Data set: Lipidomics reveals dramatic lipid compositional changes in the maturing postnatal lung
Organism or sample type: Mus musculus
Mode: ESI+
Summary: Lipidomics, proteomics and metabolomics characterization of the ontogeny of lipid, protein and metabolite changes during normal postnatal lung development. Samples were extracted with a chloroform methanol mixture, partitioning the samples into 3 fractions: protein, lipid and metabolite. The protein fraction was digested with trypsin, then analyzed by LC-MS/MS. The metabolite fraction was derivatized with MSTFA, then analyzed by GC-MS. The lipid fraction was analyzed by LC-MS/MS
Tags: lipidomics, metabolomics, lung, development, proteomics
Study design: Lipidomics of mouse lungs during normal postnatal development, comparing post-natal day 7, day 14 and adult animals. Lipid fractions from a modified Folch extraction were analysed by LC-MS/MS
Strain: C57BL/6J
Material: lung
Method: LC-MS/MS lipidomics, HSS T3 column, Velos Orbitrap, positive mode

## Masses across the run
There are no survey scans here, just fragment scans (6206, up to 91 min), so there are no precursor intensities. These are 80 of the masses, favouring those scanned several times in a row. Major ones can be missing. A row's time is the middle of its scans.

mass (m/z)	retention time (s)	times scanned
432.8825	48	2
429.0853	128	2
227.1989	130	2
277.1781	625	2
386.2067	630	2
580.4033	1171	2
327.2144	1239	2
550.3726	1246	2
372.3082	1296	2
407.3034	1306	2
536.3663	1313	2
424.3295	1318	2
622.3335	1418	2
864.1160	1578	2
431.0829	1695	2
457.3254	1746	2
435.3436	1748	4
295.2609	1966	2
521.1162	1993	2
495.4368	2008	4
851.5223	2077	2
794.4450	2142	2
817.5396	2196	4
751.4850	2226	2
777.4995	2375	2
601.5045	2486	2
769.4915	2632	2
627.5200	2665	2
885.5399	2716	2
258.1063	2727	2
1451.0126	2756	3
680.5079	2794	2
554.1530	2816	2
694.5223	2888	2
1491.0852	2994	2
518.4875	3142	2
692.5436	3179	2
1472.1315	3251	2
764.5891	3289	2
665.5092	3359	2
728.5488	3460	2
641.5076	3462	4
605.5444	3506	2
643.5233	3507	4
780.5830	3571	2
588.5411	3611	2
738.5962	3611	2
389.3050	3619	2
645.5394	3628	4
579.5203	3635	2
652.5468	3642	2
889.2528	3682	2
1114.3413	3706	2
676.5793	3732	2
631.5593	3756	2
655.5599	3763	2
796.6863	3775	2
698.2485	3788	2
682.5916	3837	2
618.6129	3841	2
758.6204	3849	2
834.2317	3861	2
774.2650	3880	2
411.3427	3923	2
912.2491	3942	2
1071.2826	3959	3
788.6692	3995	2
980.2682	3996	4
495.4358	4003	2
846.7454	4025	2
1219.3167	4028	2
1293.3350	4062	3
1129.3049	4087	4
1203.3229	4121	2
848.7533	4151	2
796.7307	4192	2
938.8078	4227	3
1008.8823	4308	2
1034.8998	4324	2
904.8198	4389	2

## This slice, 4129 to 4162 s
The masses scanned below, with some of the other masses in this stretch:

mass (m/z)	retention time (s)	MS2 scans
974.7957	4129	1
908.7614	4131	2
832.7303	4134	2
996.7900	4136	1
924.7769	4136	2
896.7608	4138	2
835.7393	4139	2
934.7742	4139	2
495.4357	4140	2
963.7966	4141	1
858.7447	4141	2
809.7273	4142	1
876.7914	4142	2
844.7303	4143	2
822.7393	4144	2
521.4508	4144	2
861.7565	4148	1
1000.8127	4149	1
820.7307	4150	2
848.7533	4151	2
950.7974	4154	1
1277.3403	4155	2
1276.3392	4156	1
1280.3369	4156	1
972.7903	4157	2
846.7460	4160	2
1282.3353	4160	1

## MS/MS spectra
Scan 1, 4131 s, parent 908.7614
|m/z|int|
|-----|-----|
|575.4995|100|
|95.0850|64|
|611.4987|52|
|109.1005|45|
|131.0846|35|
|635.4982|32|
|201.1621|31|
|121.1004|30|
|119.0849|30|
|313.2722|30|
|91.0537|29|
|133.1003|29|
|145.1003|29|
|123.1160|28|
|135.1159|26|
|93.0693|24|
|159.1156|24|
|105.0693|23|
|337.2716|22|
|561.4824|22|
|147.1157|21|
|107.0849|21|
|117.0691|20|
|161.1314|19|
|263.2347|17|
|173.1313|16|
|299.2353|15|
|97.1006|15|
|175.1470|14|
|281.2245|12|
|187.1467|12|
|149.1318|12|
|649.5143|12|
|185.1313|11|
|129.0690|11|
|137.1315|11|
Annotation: [M+NH4]+ of TG 55:7, C58H98O6 (rule-based lipid annotation).
Peak assignments: 91.0537: C7H7+; 93.0693: C7H9+; 95.0850: C7H11+; 97.1006: C7H13+; 105.0693: C8H9+; 107.0849: C8H11+; 109.1005: C8H13+; 117.0691: C9H9+; 119.0849: C9H11+; 121.1004: C9H13+; 123.1160: C9H15+; 129.0690: C10H9+; 131.0846: C10H11+; 133.1003: C10H13+; 135.1159: C10H15+; 137.1315: C10H17+; 145.1003: C11H13+; 147.1157: C11H15+; 149.1318: C11H17+; 159.1156: C12H15+; 161.1314: C12H17+; 173.1313: C13H17+; 175.1470: C13H19+; 185.1313: C14H17+; 187.1467: C14H19+; 201.1621: C15H21+; 263.2347: C18H31O+; 281.2245: C21H29+; 299.2353: C21H31O+; 313.2722: C19H37O3+; 337.2716: C21H37O3+; 561.4824: C36H65O4+; 575.4995: C37H67O4+; 611.4987: C40H67O4+; 635.4982: C42H67O4+; 649.5143: C43H69O4+

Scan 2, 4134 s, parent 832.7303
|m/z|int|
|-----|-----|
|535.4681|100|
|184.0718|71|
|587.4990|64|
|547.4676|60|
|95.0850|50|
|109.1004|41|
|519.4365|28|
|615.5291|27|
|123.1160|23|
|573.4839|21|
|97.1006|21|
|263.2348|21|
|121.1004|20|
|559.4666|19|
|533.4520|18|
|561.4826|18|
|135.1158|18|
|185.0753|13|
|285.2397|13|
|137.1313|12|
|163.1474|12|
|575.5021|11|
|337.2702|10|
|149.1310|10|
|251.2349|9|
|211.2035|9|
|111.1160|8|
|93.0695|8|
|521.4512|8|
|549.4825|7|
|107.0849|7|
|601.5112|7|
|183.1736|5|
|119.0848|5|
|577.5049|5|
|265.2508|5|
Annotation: [M+NH4]+ of TG 49:3, C52H94O6 (rule-based lipid annotation).
Peak assignments: 93.0695: C7H9+; 95.0850: C7H11+; 97.1006: C7H13+; 107.0849: C8H11+; 109.1004: C8H13+; 111.1160: C8H15+; 119.0848: C9H11+; 121.1004: C9H13+; 123.1160: C9H15+; 135.1158: C10H15+; 137.1313: C10H17+; 149.1310: C11H17+; 163.1474: C12H19+; 183.1736: C12H23O+; 211.2035: C14H27O+; 251.2349: C17H31O+; 263.2348: C18H31O+; 265.2508: C18H33O+; 285.2397: C17H33O3+; 337.2702: C21H37O3+; 519.4365: C33H59O4+; 521.4512: C33H61O4+; 533.4520: C34H61O4+; 535.4681: C34H63O4+; 547.4676: C35H63O4+; 549.4825: C35H65O4+; 559.4666: C36H63O4+; 561.4826: C36H65O4+; 573.4839: C37H65O4+; 575.5021: C37H67O4+; 587.4990: C38H67O4+; 615.5291: C40H71O4+

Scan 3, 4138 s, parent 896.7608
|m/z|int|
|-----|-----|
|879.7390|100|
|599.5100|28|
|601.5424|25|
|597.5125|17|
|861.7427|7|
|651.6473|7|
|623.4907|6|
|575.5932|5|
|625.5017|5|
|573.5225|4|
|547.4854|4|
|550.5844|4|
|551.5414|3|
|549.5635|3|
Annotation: Composition C57H102NO6+; not identified further. Confidence 0.94.
Peak assignments: 547.4854: C39H63O+; 573.5225: C38H69O3+; 601.5424: C39H71NO3+•; 879.7390: C57H99O6+ loss of NH3

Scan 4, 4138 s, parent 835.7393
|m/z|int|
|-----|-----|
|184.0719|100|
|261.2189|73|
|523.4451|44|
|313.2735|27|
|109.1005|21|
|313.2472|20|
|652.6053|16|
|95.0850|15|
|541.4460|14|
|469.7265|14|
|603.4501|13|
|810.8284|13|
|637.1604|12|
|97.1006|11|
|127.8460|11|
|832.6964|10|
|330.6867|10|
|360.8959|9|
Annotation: Low-mass fragments fit 109.1005 C8H13+, 97.1006 C7H13+, 95.0850 C7H11+. No formula scored well. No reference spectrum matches.

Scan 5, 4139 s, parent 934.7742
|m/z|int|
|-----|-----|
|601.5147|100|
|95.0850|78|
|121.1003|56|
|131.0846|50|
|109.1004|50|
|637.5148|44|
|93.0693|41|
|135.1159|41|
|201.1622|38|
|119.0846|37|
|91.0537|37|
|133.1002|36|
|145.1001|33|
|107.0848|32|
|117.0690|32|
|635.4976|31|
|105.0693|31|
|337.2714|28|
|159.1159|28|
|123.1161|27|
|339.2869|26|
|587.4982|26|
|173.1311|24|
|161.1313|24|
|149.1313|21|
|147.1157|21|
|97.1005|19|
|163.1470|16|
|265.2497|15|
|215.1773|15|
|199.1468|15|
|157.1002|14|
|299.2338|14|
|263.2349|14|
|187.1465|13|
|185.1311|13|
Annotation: triacylglycerol; TG 57:8; C60H100O6; [M+NH4]+.
Peak assignments: 91.0537: C7H7+; 93.0693: C7H9+; 95.0850: C7H11+; 97.1005: C7H13+; 105.0693: C8H9+; 107.0848: C8H11+; 109.1004: C8H13+; 117.0690: C9H9+; 119.0846: C9H11+; 121.1003: C9H13+; 123.1161: C9H15+; 131.0846: C10H11+; 133.1002: C10H13+; 135.1159: C10H15+; 145.1001: C11H13+; 147.1157: C11H15+; 149.1313: C11H17+; 157.1002: C12H13+; 159.1159: C12H15+; 161.1313: C12H17+; 163.1470: C12H19+; 173.1311: C13H17+; 185.1311: C14H17+; 187.1465: C14H19+; 199.1468: C15H19+; 201.1622: C15H21+; 215.1773: C16H23+; 263.2349: C18H31O+; 265.2497: C18H33O+; 299.2338: C21H31O+; 337.2714: C21H37O3+; 339.2869: C21H39O3+; 587.4982: C38H67O4+; 601.5147: C39H69O4+; 635.4976: C42H67O4+; 637.5148: C42H69O4+

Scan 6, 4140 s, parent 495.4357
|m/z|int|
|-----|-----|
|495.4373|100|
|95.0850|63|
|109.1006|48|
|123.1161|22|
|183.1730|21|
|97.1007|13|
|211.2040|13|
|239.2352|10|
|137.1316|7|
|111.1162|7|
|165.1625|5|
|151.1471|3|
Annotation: Composition C31H59O4+; not identified further. Confidence 0.98.
Peak assignments: 95.0850: C7H11+; 97.1007: C7H13+; 109.1006: C8H13+; 111.1162: C8H15+; 123.1161: C9H15+; 137.1316: C10H17+; 151.1471: C11H19+; 165.1625: C12H21+; 183.1730: C12H23O+; 211.2040: C14H27O+; 239.2352: C16H31O+; 495.4373: C31H59O4+ precursor

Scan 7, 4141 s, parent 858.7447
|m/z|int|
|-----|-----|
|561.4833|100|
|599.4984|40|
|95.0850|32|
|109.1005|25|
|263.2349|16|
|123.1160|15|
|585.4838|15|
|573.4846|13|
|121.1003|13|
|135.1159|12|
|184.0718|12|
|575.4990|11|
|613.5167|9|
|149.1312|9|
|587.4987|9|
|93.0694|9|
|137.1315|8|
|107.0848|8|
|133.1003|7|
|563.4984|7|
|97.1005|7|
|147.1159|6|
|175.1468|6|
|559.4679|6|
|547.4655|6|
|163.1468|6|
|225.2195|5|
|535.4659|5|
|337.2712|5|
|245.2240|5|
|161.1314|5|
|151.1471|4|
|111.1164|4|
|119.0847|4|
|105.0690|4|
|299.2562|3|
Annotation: [M+NH4]+ of TG 51:4, C54H96O6 (rule-based lipid annotation).
Peak assignments: 93.0694: C7H9+; 95.0850: C7H11+; 97.1005: C7H13+; 107.0848: C8H11+; 109.1005: C8H13+; 111.1164: C8H15+; 121.1003: C9H13+; 123.1160: C9H15+; 133.1003: C10H13+; 135.1159: C10H15+; 137.1315: C10H17+; 147.1159: C11H15+; 149.1312: C11H17+; 151.1471: C11H19+; 161.1314: C12H17+; 163.1468: C12H19+; 175.1468: C13H19+; 225.2195: C15H29O+; 245.2240: C18H29+; 263.2349: C18H31O+; 337.2712: C21H37O3+; 535.4659: C34H63O4+; 559.4679: C36H63O4+; 561.4833: C36H65O4+; 563.4984: C36H67O4+; 573.4846: C37H65O4+; 575.4990: C37H67O4+; 585.4838: C38H65O4+; 587.4987: C38H67O4+; 599.4984: C39H67O4+; 613.5167: C40H69O4+

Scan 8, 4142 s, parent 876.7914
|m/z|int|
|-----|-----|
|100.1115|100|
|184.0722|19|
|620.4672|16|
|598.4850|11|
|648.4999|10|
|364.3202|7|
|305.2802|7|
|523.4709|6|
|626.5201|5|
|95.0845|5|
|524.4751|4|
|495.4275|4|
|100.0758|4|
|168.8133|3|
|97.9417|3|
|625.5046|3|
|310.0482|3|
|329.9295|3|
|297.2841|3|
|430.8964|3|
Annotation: Ion formula probably C55H106NO6+. A better scan would help confirm this. Confidence 0.72.
Peak assignments: 95.0845: C7H11+; 364.3202: C23H42NO2+; 523.4709: C33H63O4+

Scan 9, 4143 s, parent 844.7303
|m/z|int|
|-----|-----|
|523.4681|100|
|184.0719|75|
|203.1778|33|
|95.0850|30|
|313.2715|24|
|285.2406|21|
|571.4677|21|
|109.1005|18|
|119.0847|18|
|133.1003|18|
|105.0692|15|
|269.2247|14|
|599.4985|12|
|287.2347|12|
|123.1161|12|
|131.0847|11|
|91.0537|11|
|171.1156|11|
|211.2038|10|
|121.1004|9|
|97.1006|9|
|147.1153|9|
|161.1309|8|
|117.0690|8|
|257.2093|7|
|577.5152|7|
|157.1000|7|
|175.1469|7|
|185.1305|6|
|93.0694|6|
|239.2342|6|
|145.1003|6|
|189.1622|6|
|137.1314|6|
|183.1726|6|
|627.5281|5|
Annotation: Level 3: TG 50:4 | C53H94O6 | [M+NH4]+. Only the total of carbons and double bonds is known.
Peak assignments: 91.0537: C7H7+; 93.0694: C7H9+; 95.0850: C7H11+; 97.1006: C7H13+; 105.0692: C8H9+; 109.1005: C8H13+; 117.0690: C9H9+; 119.0847: C9H11+; 121.1004: C9H13+; 123.1161: C9H15+; 131.0847: C10H11+; 133.1003: C10H13+; 137.1314: C10H17+; 145.1003: C11H13+; 147.1153: C11H15+; 157.1000: C12H13+; 161.1309: C12H17+; 171.1156: C13H15+; 175.1469: C13H19+; 183.1726: C12H23O+; 185.1305: C14H17+; 189.1622: C14H21+; 203.1778: C15H23+; 211.2038: C14H27O+; 239.2342: C16H31O+; 257.2093: C15H29O3+; 269.2247: C20H29+; 285.2406: C17H33O3+; 287.2347: C20H31O+; 313.2715: C19H37O3+; 523.4681: C33H63O4+; 571.4677: C37H63O4+; 577.5152: C37H69O4+; 599.4985: C39H67O4+; 627.5281: C41H71O4+

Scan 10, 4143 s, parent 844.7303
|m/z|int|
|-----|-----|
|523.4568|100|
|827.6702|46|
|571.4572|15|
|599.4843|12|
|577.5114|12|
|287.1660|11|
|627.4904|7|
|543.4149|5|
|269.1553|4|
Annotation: Composition C53H98NO6+; not identified further. A better scan would help confirm this. Confidence 0.97.
Peak assignments: 287.1660: C21H21N+•; 571.4572: C36H61NO4+•; 599.4843: C38H65NO4+•

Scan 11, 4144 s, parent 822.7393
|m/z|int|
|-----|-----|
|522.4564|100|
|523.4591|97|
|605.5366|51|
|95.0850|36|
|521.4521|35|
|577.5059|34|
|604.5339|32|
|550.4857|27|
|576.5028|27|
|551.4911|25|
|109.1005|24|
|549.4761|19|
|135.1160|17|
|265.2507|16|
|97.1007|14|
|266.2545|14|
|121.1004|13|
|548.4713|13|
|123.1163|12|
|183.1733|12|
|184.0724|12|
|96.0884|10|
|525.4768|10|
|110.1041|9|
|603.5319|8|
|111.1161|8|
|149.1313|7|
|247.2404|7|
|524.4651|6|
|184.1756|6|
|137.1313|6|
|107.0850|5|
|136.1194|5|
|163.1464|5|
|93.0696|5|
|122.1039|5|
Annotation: Ion formula probably C51H98NO6+. The selected precursor is its M+2 isotope peak. Confidence 0.65.

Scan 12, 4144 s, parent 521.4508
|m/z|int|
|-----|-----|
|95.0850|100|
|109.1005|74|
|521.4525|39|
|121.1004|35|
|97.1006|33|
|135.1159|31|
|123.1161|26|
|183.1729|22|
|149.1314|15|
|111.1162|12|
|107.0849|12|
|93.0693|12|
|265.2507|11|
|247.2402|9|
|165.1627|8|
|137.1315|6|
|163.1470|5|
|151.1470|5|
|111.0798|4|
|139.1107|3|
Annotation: Composition C33H61O4+; not identified further. Confidence 1.00.
Peak assignments: 93.0693: C7H9+; 95.0850: C7H11+; 97.1006: C7H13+; 107.0849: C8H11+; 109.1005: C8H13+; 111.1162: C8H15+; 121.1004: C9H13+; 123.1161: C9H15+; 135.1159: C10H15+; 137.1315: C10H17+; 149.1314: C11H17+; 151.1470: C11H19+; 163.1470: C12H19+; 165.1627: C12H21+; 183.1729: C12H23O+; 247.2402: C18H31+; 265.2507: C18H33O+; 521.4525: C33H61O4+ precursor

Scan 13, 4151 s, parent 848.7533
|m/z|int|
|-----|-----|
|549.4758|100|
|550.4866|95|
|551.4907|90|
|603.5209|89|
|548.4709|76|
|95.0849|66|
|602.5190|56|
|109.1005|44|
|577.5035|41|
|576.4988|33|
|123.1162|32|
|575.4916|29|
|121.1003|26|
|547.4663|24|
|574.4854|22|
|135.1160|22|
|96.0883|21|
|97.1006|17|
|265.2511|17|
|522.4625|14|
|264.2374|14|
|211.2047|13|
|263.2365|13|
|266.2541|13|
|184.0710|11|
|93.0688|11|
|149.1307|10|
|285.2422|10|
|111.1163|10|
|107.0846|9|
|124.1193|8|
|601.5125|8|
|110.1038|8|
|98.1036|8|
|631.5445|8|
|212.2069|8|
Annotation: Ion formula probably C53H100NO6+. The selected precursor is its M+2 isotope peak. Confidence 0.65.

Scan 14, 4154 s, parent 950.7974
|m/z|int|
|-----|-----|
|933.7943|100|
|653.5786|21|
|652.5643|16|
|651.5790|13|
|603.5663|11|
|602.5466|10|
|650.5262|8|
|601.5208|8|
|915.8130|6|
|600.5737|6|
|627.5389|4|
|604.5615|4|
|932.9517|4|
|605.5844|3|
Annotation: Ion formula probably C61H106NO6+. The selected precursor is its M+2 isotope peak.

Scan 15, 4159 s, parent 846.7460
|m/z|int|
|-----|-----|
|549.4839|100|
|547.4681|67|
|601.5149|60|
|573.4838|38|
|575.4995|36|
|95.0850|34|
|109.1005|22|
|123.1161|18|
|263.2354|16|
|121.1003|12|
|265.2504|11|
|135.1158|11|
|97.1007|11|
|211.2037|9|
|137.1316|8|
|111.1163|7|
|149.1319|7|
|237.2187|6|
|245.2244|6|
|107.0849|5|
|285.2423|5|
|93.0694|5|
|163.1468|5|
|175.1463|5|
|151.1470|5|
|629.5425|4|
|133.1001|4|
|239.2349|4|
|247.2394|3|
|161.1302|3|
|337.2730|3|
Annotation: Lipid: TG 50:3 (C53H96O6, [M+NH4]+). Sum composition; the individual chains are not resolved.
Peak assignments: 93.0694: C7H9+; 95.0850: C7H11+; 97.1007: C7H13+; 107.0849: C8H11+; 109.1005: C8H13+; 111.1163: C8H15+; 121.1003: C9H13+; 123.1161: C9H15+; 135.1158: C10H15+; 137.1316: C10H17+; 149.1319: C11H17+; 151.1470: C11H19+; 163.1468: C12H19+; 175.1463: C13H19+; 211.2037: C14H27O+; 237.2187: C16H29O+; 245.2244: C18H29+; 263.2354: C18H31O+; 265.2504: C18H33O+; 285.2423: C17H33O3+; 547.4681: C35H63O4+; 549.4839: C35H65O4+; 573.4838: C37H65O4+; 575.4995: C37H67O4+; 601.5149: C39H69O4+

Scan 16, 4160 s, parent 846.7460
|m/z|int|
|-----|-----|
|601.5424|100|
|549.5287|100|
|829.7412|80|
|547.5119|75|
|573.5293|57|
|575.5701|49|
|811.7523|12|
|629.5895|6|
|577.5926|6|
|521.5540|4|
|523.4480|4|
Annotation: Ion formula probably C53H100NO6+.

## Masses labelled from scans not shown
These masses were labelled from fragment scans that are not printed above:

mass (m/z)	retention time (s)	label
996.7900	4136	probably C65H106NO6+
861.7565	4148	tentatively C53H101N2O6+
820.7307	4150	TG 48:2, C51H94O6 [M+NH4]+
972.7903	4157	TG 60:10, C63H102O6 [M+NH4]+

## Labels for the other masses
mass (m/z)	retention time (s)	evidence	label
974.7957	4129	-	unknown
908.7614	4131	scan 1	TG 55:7, C58H98O6 [M+NH4]+
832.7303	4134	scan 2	TG 49:3, C52H94O6 [M+NH4]+
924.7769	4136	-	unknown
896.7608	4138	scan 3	C57H102NO6+
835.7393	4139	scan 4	unknown
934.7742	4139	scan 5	TG 57:8, C60H100O6 [M+NH4]+
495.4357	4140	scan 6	C31H59O4+
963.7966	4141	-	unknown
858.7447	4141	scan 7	TG 51:4, C54H96O6 [M+NH4]+
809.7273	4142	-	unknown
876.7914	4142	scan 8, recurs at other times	tentatively C55H106NO6+ (perhaps background, or a peak's tail)
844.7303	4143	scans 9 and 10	TG 50:4, C53H94O6 [M+NH4]+
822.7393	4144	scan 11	perhaps an isotope peak of C51H98NO6+
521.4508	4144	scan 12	C33H61O4+
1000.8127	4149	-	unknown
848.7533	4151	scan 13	perhaps an isotope peak of C53H100NO6+
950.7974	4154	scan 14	perhaps an isotope peak of C61H106NO6+
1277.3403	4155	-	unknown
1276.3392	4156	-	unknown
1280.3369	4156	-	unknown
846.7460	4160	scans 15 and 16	TG 50:3, C53H96O6 [M+NH4]+
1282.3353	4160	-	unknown